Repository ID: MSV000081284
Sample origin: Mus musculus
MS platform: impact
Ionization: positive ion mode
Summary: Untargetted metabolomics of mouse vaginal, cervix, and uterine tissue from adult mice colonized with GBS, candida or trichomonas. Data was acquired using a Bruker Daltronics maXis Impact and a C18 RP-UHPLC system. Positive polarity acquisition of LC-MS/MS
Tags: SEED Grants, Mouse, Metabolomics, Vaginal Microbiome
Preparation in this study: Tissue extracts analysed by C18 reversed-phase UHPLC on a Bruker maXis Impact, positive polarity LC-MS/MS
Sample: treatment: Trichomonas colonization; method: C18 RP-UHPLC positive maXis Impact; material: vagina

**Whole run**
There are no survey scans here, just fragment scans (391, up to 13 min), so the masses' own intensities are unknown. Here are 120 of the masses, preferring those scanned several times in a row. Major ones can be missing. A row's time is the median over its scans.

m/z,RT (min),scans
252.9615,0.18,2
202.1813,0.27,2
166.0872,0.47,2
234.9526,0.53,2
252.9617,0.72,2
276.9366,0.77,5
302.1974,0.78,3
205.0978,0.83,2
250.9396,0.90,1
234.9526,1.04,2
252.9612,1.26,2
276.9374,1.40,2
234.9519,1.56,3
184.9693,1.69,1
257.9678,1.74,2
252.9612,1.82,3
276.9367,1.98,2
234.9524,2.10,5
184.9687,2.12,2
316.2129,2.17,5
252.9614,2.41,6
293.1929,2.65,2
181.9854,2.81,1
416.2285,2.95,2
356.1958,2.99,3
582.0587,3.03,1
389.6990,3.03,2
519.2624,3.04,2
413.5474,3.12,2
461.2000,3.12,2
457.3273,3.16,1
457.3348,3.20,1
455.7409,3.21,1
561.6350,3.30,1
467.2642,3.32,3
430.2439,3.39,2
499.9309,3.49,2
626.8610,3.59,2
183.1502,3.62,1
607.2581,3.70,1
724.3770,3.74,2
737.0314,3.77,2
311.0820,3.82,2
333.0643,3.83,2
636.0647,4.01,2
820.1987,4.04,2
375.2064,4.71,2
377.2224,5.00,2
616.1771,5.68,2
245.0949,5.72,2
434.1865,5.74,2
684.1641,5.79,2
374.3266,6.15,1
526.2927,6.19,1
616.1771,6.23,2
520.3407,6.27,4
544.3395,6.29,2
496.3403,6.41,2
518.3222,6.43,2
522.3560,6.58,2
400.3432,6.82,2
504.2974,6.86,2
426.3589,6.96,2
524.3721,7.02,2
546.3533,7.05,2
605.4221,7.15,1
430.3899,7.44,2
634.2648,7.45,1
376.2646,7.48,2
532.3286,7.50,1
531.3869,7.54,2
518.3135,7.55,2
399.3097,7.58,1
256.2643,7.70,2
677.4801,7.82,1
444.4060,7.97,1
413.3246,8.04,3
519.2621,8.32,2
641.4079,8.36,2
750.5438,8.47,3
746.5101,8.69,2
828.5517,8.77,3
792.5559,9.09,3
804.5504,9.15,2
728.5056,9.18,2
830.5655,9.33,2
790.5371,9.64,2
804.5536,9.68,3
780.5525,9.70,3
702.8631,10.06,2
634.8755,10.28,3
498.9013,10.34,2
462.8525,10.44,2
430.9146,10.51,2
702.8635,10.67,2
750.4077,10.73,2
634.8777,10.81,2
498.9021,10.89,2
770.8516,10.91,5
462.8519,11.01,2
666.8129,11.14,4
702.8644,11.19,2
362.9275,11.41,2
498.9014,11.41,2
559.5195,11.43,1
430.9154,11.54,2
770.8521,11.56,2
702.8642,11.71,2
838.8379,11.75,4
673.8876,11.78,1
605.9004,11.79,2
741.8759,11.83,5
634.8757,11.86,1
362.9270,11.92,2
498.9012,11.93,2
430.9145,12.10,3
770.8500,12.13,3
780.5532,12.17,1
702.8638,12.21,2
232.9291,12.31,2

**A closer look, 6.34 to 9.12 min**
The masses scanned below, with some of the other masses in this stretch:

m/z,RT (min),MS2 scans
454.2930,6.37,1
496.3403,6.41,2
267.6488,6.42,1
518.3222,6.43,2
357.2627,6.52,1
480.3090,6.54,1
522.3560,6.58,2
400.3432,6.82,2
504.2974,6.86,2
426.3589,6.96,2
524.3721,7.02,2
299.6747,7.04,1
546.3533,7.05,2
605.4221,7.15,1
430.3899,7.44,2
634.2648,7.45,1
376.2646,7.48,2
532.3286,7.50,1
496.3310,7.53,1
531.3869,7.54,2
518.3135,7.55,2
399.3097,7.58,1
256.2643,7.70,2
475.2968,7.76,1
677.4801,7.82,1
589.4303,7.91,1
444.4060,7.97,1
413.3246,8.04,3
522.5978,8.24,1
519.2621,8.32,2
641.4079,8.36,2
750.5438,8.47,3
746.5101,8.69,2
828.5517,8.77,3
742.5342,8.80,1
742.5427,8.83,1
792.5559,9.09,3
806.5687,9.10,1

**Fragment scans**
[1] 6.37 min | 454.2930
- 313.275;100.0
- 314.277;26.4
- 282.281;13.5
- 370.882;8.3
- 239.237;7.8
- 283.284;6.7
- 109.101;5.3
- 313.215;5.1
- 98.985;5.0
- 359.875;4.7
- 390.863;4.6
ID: LPE 16:0, C21H44NO7P, [M+H]+; lysophosphatidylethanolamine by its class-specific fragments.

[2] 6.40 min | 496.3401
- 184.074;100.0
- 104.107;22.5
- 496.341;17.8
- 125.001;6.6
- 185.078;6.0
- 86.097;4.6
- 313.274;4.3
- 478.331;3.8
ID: Peaks explained: 184.074 C5H15NO4P+, 125.001 C2H6O4P+, 104.107 C5H14NO+. LPC 16:0, C24H50NO7P, [M+H]+; lysophosphatidylcholine by its class-specific fragments.

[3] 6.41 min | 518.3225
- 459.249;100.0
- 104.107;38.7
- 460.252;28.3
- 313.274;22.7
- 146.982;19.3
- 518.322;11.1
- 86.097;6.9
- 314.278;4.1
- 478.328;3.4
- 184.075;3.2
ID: Appears at about the same time as scan 2, and the two masses fit one molecule, C24H50NO7P, as [M+H]+ there and [M+Na]+ here. Losses: C3H9N (trimethylamine) to 459.249. Characteristic ions: 104.107 choline. C24H50NO7P, [M+Na]+: LPC 16:0 or an isomer (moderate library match). Class: lysophosphatidylcholine.

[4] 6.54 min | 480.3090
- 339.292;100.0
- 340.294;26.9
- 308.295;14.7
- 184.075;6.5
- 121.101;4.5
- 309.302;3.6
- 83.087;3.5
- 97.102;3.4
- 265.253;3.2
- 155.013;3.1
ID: The ion is C23H47NO7P+. Confidence 1.00. Class: Glycerophospholipids.

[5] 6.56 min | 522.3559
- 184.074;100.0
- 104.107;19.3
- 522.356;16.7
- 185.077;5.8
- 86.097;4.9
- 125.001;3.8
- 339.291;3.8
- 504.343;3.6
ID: Fragment formulas: 184.074 C5H15NO4P+, 104.107 C5H14NO+. lysophosphatidylcholine; LPC 18:1; C26H52NO7P; [M+H]+.

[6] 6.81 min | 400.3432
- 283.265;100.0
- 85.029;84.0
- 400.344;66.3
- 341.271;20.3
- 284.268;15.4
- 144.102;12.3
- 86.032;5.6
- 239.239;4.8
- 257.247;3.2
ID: Level 3: CAR 16:0 | C23H45NO4 | [M+H]+. Branching and the place of the chain on the backbone are not determined.

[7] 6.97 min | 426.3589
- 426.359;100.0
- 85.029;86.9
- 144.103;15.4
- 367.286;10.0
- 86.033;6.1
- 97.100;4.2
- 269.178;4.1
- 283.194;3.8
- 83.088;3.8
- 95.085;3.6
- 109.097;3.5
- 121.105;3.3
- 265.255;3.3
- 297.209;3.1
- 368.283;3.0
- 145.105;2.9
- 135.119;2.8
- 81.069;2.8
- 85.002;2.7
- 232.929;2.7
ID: Fragment formulas: 367.286 C22H39O4+, 144.103 C7H14NO2+, 95.085 C7H11+, 85.029 C4H5O2+. acylcarnitine; CAR 18:1; C25H47NO4; [M+H]+. The chain is known only by its carbons and double bonds.

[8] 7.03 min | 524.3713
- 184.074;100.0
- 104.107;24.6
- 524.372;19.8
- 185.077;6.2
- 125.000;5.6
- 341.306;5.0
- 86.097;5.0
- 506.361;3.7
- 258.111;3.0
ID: Fragments: 184.074 C5H15NO4P+, 104.107 C5H14NO+. Level 3: LPC 18:0 | C26H54NO7P | [M+H]+. Branching and the place of the chain on the backbone are not determined.

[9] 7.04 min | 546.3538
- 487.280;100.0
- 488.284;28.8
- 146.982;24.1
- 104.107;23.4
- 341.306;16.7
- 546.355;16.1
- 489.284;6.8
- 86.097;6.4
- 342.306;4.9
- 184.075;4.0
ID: Elutes with scan 8, and together they fit one molecule, C26H54NO7P, as [M+H]+ there and [M+Na]+ here. Lipid LPC 18:0 (C26H54NO7P, [M+Na]+), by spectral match. Belongs to lysophosphatidylcholine.

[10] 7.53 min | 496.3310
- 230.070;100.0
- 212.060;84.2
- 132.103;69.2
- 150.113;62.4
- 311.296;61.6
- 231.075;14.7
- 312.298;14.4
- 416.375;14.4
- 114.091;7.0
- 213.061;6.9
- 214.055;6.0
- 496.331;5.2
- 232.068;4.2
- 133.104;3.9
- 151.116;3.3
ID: Assigned product ions: 230.070 C6H16NO6S+, 212.060 C6H14NO5S+. Likely formula C24H49NO7S ([M+H]+, ion C24H50NO7S+). Confidence 0.93.
Possible structures for C24H49NO7S [M+H]+ (probability): CCCCCCCCCCCCCCCCCC(=O)OCCN(CCO)CCOS(=O)(=O)O (in silico): 21% | something else: 79%

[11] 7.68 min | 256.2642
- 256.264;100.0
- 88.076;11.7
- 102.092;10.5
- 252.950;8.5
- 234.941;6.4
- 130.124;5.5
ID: Assigned product ions: 102.092 C5H12NO+, 88.076 C4H10NO+. Likely formula C16H33NO ([M+H]+, ion C16H34NO+). Confidence 0.92.
Possible structures for C16H33NO [M+H]+ (probability): Palmitamide, CCCCCCCCCCCCCCCC(N)=O: 27% | N-dodecylbutanamide, CCCCCCCCCCCCNC(=O)CCC: 4% | something else: 69%

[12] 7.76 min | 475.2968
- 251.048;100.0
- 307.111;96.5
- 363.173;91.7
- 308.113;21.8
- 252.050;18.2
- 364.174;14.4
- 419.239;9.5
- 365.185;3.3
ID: Fragment formulas: 419.239 C24H36O4P+, 363.173 C20H28O4P+, 307.111 C16H20O4P+, 251.048 C12H12O4P+. Likely formula C28H43O4P ([M+H]+, ion C28H44O4P+). Confidence 0.90. Class: Organic phosphoric acids and derivatives.

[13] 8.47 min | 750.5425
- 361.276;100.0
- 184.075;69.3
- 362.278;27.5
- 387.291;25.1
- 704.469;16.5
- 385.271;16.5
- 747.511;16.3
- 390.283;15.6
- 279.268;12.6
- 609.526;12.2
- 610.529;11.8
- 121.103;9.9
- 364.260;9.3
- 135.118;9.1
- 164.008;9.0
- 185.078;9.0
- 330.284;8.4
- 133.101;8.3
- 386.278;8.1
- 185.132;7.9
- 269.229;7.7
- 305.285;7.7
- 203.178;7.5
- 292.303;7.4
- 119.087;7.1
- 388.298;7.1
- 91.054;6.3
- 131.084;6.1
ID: The ion is C43H77NO7P+. Confidence 0.99. Class: Glycerophospholipids.

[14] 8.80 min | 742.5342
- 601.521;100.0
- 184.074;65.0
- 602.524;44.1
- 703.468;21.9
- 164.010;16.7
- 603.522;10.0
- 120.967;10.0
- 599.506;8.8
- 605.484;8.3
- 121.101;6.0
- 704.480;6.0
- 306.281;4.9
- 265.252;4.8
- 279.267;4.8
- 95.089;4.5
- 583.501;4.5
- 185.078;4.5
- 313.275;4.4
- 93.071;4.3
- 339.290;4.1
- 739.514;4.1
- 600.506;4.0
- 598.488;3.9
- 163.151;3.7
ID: Fragments: 601.521 C39H69O4+, 599.506 C39H67O4+, 306.281 C20H36NO+, 265.252 C18H33O+, 184.074 C5H15NO4P+, 121.101 C9H13+. The ion is C41H77NO8P+. Confidence 0.99. Class: Glycerophospholipids.

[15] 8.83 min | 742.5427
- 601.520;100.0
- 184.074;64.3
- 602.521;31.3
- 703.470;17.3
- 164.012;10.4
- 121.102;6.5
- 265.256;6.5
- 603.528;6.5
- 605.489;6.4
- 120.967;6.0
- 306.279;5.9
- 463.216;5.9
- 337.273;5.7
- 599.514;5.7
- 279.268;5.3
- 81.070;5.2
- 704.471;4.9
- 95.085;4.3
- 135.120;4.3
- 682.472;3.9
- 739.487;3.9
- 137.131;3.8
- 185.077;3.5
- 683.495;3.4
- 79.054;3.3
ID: Assigned product ions: 601.520 C39H69O4+, 337.273 C21H37O3+, 306.279 C20H36NO+, 184.074 C5H15NO4P+, 164.012 C4H7NO4P+, 121.102 C9H13+. The ion is C41H77NO8P+. Confidence 0.99. Class: Glycerophospholipids.

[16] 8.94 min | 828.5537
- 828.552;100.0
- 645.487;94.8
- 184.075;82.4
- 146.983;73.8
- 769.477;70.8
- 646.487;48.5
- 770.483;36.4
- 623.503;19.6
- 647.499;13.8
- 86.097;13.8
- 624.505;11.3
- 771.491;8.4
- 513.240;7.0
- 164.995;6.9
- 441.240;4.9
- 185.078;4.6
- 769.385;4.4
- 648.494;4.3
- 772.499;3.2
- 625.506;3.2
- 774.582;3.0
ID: The ion is C46H80NNaO8P+. Confidence 0.98. Class: Glycerophospholipids.

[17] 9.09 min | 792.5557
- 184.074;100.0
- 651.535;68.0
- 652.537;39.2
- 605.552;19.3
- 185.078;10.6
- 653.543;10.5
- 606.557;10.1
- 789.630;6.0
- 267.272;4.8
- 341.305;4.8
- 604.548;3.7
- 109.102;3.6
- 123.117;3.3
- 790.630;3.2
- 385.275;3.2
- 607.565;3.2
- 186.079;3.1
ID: The ion is C45H79NO8P+. Confidence 0.97. Class: Glycerophospholipids.

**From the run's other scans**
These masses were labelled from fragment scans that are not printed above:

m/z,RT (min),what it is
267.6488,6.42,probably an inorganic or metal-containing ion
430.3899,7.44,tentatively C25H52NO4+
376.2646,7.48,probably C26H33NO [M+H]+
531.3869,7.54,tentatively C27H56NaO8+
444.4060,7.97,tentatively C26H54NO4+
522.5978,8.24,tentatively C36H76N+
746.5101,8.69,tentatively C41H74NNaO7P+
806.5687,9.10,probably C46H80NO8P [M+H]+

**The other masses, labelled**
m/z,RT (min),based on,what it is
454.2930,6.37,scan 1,"LPE 16:0, C21H44NO7P [M+H]+"
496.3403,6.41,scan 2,"LPC 16:0, C24H50NO7P [M+H]+"
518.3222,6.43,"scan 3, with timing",probably [M+Na]+ of the molecule that gives 496.3403 (LPC 16:0)
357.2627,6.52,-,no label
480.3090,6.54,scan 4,C23H47NO7P+
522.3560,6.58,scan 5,"LPC 18:1, C26H52NO7P [M+H]+"
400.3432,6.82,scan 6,"CAR 16:0, C23H45NO4 [M+H]+"
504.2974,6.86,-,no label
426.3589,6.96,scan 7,"CAR 18:1, C25H47NO4 [M+H]+"
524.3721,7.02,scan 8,"LPC 18:0, C26H54NO7P [M+H]+"
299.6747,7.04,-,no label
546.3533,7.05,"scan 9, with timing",probably [M+Na]+ of the molecule that gives 524.3721 (LPC 18:0)
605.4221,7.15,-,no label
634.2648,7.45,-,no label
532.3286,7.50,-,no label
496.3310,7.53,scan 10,probably C24H49NO7S [M+H]+
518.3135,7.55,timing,probably [M+Na]+ of the molecule that gives 496.3310 (C24H49NO7S)
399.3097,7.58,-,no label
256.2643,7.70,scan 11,probably C16H33NO [M+H]+
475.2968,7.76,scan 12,probably C28H43O4P [M+H]+
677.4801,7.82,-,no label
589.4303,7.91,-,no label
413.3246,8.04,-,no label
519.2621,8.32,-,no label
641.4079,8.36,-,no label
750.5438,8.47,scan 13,C43H77NO7P+
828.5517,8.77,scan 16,C46H80NNaO8P+
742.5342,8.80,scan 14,C41H77NO8P+
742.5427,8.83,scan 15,C41H77NO8P+
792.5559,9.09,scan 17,C45H79NO8P+

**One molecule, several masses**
- At 6.41 min, 2 masses probably come from one molecule, LPC 16:0 (C24H50NO7P): 496.3403 [M+H]+ and 518.3222 [M+Na]+.
- At 7.02 min, 2 masses probably come from one molecule, LPC 18:0 (C26H54NO7P): 524.3721 [M+H]+ and 546.3533 [M+Na]+.
- At 7.53 min, 2 masses probably come from one molecule, C24H49NO7S: 496.3310 [M+H]+ and 518.3135 [M+Na]+.